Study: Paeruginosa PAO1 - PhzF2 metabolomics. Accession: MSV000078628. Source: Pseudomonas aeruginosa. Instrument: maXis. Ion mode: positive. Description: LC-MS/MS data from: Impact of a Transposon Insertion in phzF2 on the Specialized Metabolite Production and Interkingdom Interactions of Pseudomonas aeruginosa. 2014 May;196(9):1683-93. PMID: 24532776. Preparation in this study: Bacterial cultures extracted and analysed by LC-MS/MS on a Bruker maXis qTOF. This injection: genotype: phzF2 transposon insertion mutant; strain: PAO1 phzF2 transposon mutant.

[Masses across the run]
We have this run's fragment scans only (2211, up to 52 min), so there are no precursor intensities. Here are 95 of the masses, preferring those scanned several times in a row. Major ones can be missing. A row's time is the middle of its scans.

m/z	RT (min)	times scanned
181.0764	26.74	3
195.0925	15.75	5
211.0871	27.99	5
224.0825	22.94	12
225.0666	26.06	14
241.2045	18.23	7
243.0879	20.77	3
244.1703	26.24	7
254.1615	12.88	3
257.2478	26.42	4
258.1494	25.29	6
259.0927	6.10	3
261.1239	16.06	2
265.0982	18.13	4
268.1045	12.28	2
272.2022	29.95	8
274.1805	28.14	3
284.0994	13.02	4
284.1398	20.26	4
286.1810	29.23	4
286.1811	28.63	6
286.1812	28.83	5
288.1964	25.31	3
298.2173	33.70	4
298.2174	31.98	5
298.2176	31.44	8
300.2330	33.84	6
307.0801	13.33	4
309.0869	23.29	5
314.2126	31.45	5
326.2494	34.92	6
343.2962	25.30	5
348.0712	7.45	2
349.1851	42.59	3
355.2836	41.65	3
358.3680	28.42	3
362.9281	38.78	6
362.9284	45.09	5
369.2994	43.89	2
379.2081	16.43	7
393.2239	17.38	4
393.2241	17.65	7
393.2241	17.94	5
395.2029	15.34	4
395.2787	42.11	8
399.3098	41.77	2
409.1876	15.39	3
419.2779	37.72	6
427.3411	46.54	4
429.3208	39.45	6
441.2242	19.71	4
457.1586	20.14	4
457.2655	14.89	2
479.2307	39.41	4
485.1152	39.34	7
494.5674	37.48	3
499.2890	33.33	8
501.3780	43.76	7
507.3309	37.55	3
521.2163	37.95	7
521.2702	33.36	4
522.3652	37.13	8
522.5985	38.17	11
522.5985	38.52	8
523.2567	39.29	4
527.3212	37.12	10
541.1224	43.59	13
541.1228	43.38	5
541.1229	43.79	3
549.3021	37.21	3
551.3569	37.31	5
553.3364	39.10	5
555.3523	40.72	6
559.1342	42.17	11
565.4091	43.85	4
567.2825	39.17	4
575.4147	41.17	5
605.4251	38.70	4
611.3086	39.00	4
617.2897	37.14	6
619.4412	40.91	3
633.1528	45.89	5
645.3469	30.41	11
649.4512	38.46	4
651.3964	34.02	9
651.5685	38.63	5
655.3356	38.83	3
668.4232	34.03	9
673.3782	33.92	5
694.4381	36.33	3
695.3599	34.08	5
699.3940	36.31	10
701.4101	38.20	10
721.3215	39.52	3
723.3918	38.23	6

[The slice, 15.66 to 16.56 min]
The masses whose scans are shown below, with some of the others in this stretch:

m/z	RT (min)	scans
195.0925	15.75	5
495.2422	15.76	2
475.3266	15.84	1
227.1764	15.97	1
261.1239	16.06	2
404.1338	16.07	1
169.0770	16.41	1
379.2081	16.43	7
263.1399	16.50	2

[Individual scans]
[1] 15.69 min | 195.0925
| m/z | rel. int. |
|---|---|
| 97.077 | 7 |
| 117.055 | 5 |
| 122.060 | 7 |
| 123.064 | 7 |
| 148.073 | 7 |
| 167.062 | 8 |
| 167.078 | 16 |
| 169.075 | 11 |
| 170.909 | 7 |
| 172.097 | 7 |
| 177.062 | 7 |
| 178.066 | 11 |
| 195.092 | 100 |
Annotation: Ion formula probably C13H11N2+.

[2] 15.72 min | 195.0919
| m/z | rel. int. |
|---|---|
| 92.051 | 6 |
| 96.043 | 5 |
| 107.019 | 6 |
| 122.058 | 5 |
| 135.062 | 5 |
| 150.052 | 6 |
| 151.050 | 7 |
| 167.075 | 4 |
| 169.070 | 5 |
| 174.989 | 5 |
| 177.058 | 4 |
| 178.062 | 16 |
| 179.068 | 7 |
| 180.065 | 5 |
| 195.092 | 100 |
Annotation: Ion formula probably C13H11N2+.

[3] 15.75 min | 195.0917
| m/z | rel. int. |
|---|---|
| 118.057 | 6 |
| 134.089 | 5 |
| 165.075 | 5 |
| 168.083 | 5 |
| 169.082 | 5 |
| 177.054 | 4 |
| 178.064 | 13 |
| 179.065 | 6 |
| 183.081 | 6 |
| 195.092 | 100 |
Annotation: Ion formula probably C13H11N2+. This scan alone may not settle the call.

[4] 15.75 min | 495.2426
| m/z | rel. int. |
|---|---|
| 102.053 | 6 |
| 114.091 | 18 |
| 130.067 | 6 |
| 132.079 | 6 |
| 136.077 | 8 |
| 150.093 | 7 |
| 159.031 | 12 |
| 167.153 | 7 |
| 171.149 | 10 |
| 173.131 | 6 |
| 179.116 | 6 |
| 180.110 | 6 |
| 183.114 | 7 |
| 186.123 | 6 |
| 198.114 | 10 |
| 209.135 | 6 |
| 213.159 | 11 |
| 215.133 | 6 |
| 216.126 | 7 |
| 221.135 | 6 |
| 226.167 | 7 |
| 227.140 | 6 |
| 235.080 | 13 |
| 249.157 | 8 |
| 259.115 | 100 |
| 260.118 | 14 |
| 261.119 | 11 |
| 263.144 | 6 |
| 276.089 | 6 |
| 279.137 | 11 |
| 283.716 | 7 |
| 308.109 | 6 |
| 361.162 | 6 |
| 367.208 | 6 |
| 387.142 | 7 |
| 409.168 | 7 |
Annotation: Low-mass fragments fit 171.149 C9H19N2O+, 114.091 C6H12NO+.

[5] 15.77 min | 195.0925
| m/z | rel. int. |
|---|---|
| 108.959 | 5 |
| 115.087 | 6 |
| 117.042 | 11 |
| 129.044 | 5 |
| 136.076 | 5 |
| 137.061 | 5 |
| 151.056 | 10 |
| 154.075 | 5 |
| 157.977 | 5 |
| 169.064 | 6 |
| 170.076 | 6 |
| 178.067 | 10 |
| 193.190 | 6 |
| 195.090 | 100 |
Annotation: Ion formula probably C13H11N2+.

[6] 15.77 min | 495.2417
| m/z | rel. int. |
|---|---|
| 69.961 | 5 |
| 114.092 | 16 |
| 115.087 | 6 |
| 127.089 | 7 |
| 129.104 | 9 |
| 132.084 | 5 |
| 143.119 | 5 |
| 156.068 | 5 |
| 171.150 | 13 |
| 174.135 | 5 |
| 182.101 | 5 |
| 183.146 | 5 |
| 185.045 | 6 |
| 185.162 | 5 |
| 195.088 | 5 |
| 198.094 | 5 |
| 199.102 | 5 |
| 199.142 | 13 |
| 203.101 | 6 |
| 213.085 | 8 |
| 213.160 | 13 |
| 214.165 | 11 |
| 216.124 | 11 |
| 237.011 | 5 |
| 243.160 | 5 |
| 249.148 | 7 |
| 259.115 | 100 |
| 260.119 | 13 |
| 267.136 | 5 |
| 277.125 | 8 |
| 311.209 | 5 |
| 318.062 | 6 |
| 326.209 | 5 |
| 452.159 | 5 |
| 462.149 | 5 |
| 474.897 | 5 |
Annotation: Low-mass fragments fit 174.135 C6H16N5O+, 171.150 C9H19N2O+, 143.119 C7H15N2O+, 115.087 C5H11N2O+, 114.092 C6H12NO+.

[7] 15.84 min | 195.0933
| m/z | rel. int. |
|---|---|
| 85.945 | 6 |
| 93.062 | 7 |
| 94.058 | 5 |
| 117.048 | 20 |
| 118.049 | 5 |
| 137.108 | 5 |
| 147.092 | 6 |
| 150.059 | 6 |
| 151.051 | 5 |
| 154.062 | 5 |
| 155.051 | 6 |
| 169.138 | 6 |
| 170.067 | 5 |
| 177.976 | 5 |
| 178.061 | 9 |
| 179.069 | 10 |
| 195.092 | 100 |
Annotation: Not annotated.

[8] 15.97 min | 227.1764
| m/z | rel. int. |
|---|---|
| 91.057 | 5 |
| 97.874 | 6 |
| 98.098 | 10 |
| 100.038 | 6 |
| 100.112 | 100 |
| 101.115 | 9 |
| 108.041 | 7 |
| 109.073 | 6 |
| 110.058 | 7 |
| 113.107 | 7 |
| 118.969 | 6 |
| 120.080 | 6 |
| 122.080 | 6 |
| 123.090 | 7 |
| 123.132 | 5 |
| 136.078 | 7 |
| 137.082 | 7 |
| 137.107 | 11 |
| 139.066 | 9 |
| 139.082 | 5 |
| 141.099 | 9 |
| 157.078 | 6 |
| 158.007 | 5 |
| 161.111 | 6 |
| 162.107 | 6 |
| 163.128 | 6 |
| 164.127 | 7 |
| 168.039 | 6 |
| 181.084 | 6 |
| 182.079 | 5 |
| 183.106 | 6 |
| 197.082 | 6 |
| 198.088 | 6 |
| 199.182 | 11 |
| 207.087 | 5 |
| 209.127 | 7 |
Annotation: Ion formula probably C12H23N2O2+.
Fragment ions:
137.107 = C8H13N2+
120.080 = C8H10N+
113.107 = C6H13N2+
100.112 = C6H14N+

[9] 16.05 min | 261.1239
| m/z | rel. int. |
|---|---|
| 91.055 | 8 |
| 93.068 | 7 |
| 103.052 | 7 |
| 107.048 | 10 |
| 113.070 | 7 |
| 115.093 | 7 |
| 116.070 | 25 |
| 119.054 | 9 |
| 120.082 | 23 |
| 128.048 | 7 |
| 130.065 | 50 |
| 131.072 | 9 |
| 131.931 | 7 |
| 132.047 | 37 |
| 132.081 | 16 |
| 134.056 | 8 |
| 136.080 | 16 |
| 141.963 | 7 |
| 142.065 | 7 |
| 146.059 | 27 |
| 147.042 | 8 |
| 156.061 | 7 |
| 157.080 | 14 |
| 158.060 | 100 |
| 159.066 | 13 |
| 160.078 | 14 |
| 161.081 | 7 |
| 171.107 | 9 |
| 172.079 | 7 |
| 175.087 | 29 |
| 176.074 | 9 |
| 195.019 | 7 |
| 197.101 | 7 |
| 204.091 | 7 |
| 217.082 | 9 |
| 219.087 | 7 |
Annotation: C14H17N2O3+; most likely C14H16N2O3 as [M+H]+. No structure assigned.
Fragment ions:
175.087 = C10H11N2O+
158.060 = C10H8NO+
146.059 = C9H8NO+
142.065 = C10H8N+
132.081 = C9H10N+
130.065 = C9H8N+
120.082 = C8H10N+
116.070 = C5H10NO2+
113.070 = C5H9N2O+
107.048 = C7H7O+
91.055 = C7H7+

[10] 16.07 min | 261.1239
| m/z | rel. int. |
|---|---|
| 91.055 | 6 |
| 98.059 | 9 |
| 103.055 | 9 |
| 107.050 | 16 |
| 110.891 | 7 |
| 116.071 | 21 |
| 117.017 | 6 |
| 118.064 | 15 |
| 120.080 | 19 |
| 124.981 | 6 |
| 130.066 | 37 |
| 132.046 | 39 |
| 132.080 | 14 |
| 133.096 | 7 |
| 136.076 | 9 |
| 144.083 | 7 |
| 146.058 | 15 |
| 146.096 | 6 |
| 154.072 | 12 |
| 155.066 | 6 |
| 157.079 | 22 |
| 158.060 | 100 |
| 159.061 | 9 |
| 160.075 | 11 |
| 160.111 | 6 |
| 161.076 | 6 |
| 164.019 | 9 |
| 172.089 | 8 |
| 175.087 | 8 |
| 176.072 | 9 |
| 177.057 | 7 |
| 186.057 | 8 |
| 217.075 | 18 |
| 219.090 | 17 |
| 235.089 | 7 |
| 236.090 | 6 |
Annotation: C14H17N2O3+; most likely C14H16N2O3 as [M+H]+. No structure assigned.
Fragment ions:
219.090 = C12H13NO3+•
175.087 = C10H11N2O+
160.075 = C10H10NO+
158.060 = C10H8NO+
136.076 = C8H10NO+
132.080 = C9H10N+
120.080 = C8H10N+
118.064 = C8H8N+
116.071 = C5H10NO2+
107.050 = C7H7O+
103.055 = C8H7+
91.055 = C7H7+

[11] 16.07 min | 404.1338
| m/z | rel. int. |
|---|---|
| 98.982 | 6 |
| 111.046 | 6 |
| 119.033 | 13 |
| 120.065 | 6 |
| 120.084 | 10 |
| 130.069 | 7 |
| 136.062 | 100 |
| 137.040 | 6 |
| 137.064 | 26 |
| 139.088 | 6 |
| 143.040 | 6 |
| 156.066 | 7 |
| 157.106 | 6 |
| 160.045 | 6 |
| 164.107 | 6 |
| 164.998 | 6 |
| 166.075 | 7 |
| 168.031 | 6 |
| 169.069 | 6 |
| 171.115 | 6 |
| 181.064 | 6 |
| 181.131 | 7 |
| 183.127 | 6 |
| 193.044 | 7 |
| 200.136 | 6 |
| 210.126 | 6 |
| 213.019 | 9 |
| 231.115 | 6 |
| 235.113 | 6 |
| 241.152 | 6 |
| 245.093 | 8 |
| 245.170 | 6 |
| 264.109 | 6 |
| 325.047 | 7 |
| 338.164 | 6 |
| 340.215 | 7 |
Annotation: Ion formula probably C14H23N5O7P+.
Chance of each structure for C14H22N5O7P [M+H]+:
CCOP(=O)(OCC)OCC1OC(n2cnc3c(N)ncnc32)C(O)C1O: 23%
B-Factor, CCCCOP(=O)(O)OC1C(CO)OC(n2cnc3c(N)ncnc32)C1O: 10%
CCCCOP(=O)(O)OCC1OC(n2cnc3c(N)ncnc32)C(O)C1O: 3%
not listed: 64%
Fragment ions:
264.109 = C11H14N5O3+
245.093 = C13H13N2O3+
231.115 = C11H20O3P+
181.131 = C5H17N4O3+
164.107 = C10H14NO+
156.066 = C7H10NO3+
136.062 = C5H6N5+

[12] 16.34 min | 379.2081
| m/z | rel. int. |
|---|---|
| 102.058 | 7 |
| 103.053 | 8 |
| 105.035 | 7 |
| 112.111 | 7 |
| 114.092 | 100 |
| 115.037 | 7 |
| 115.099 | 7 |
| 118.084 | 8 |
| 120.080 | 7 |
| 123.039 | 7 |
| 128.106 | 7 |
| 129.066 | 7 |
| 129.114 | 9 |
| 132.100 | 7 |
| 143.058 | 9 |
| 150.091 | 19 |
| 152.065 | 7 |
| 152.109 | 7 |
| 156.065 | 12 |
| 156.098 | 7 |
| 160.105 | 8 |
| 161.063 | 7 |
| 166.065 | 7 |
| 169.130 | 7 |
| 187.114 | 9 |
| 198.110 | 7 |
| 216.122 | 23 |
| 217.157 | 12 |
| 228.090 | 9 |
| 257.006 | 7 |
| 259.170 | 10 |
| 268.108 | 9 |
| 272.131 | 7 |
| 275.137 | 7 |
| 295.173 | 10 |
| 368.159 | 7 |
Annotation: Low-mass fragments fit 150.091 C9H12NO+, 129.066 C5H9N2O2+, 114.092 C6H12NO+.

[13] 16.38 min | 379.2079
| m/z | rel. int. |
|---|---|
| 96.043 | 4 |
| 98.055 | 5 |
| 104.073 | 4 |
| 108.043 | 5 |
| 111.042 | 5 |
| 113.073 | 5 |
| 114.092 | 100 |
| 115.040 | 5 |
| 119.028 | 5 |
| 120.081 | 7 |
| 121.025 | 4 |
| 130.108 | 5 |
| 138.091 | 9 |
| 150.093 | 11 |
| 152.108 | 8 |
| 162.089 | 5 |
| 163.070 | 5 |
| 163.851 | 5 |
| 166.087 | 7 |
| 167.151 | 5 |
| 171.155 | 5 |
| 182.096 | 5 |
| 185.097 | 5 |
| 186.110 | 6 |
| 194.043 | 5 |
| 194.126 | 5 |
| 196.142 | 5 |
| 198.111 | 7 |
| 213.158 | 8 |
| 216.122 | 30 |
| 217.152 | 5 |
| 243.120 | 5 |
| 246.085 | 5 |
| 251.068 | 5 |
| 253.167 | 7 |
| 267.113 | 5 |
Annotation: Low-mass fragments fit 166.087 C9H12NO2+, 152.108 C9H14NO+, 120.081 C8H10N+, 115.040 C5H7O3+, 114.092 C6H12NO+.

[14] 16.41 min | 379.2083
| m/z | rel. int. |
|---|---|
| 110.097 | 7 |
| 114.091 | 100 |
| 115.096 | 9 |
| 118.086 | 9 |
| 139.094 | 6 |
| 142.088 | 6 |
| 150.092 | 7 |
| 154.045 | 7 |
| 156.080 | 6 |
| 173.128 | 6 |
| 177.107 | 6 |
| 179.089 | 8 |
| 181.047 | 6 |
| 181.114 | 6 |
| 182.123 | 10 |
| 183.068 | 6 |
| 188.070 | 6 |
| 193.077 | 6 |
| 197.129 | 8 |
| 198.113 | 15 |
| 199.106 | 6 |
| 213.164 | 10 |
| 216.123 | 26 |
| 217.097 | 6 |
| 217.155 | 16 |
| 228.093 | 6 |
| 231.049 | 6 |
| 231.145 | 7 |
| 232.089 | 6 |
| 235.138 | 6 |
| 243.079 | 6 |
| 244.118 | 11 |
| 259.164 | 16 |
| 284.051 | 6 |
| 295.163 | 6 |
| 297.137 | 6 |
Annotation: Mass differences fit C6H10O5 to 217.155. Low-mass fragments fit 173.128 C8H17N2O2+, 156.080 C11H10N+, 150.092 C9H12NO+, 118.086 C5H12NO2+, 114.091 C6H12NO+, 110.097 C7H12N+. Tentative formulas, best first: C16H31N2O8+, score 0.14.

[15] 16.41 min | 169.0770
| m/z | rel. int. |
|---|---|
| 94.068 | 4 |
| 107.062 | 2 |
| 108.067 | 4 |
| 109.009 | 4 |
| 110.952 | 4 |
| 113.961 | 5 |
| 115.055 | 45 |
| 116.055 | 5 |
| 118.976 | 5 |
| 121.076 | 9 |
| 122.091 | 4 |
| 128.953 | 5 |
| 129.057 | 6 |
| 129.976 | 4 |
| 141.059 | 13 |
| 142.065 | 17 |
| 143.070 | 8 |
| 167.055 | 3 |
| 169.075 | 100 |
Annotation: Tentatively Norharman, c1ccc2c(c1)[nH]c1cnccc12 (C11H8N2, [M+H]+). Class: Indoles and derivatives. This scan alone may not settle the call.
Chance of each structure for C11H8N2 [M+H]+:
Norharman, c1ccc2c(c1)[nH]c1cnccc12: 55%
5-Carboline, c1ccc2c(c1)[nH]c1ccncc12: 4%
not listed: 41%
Fragment ions:
169.075 = C11H9N2+ precursor
142.065 = C10H8N+
129.057 = C9H7N+•
115.055 = C9H7+

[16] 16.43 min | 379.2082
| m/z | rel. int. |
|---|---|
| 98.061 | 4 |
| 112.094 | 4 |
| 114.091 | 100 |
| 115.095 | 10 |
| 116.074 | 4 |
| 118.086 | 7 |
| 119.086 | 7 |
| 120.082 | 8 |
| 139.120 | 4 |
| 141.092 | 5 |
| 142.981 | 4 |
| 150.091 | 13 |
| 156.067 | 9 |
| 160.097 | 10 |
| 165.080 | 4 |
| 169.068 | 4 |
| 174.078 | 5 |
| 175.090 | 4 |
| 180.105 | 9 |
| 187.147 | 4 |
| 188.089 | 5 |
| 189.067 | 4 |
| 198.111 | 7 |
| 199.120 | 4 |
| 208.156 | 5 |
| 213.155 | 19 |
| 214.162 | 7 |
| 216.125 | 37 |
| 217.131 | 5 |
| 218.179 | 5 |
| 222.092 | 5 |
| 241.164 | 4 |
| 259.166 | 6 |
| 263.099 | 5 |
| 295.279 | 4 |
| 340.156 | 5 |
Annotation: Low-mass fragments fit 119.086 C9H11+, 118.086 C5H12NO2+, 114.091 C6H12NO+.

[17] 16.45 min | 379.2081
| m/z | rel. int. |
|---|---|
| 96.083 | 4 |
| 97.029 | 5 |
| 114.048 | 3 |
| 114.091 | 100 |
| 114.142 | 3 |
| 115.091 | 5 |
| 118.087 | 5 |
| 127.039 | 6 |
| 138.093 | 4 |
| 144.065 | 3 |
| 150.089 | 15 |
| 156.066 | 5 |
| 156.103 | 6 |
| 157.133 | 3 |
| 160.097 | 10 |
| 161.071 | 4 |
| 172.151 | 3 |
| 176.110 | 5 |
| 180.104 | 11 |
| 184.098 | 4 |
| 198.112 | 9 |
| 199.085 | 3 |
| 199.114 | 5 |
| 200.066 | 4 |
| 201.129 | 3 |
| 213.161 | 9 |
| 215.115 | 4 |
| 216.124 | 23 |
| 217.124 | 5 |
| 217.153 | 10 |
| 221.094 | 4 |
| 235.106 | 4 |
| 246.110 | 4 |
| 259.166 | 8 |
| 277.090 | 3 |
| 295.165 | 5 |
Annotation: Low-mass fragments fit 160.097 C7H14NO3+, 118.087 C5H12NO2+, 114.091 C6H12NO+. Tentative formulas, best first: C16H31N2O8+, score 0.25.

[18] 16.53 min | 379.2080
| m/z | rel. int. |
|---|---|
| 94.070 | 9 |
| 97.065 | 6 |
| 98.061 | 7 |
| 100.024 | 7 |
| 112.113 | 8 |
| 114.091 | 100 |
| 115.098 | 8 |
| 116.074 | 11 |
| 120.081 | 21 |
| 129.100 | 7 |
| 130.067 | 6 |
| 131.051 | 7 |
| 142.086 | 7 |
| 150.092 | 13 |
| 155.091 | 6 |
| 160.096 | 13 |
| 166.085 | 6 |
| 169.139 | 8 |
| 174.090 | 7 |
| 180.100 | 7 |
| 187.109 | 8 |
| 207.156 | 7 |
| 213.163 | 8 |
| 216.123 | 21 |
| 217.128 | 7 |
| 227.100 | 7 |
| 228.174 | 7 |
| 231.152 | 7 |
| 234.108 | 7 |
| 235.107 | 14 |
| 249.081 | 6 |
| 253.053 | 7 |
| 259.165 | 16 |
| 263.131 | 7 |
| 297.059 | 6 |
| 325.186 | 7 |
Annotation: Low-mass fragments fit 150.092 C9H12NO+, 142.086 C7H12NO2+, 120.081 C8H10N+, 115.098 C4H11N4+, 114.091 C6H12NO+, 97.065 C6H9O+. Commonly read as 120.081 (phenylalanine immonium), though other structures fit.

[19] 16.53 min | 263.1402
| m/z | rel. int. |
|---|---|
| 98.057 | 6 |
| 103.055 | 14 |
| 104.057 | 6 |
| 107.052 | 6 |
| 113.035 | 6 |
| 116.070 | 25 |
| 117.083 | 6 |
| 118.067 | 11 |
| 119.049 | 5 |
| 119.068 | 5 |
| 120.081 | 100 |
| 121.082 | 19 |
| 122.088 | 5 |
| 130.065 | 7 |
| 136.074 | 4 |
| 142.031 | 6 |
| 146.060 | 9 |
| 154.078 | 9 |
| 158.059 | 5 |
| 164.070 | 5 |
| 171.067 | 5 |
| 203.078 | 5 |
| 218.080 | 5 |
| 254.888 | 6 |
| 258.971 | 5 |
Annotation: C14H19N2O3+; most likely C14H18N2O3 as [M+H]+. No structure assigned. Class: Carboxylic acids and derivatives.
Fragment ions:
164.070 = C9H10NO2+
146.060 = C9H8NO+
130.065 = C9H8N+
120.081 = C8H10N+
119.049 = C8H7O+
116.070 = C5H10NO2+
113.035 = C4H5N2O2+
103.055 = C8H7+

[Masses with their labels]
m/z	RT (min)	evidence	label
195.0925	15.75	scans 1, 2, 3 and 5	tentatively C13H11N2+
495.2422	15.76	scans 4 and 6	no label
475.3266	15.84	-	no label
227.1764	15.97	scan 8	tentatively C12H23N2O2+
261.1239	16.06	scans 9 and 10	probably C14H16N2O3 [M+H]+
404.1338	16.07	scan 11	tentatively C14H23N5O7P+
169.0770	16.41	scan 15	tentatively Norharman, C11H8N2 [M+H]+
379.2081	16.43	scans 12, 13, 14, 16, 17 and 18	no label
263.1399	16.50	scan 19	probably C14H18N2O3 [M+H]+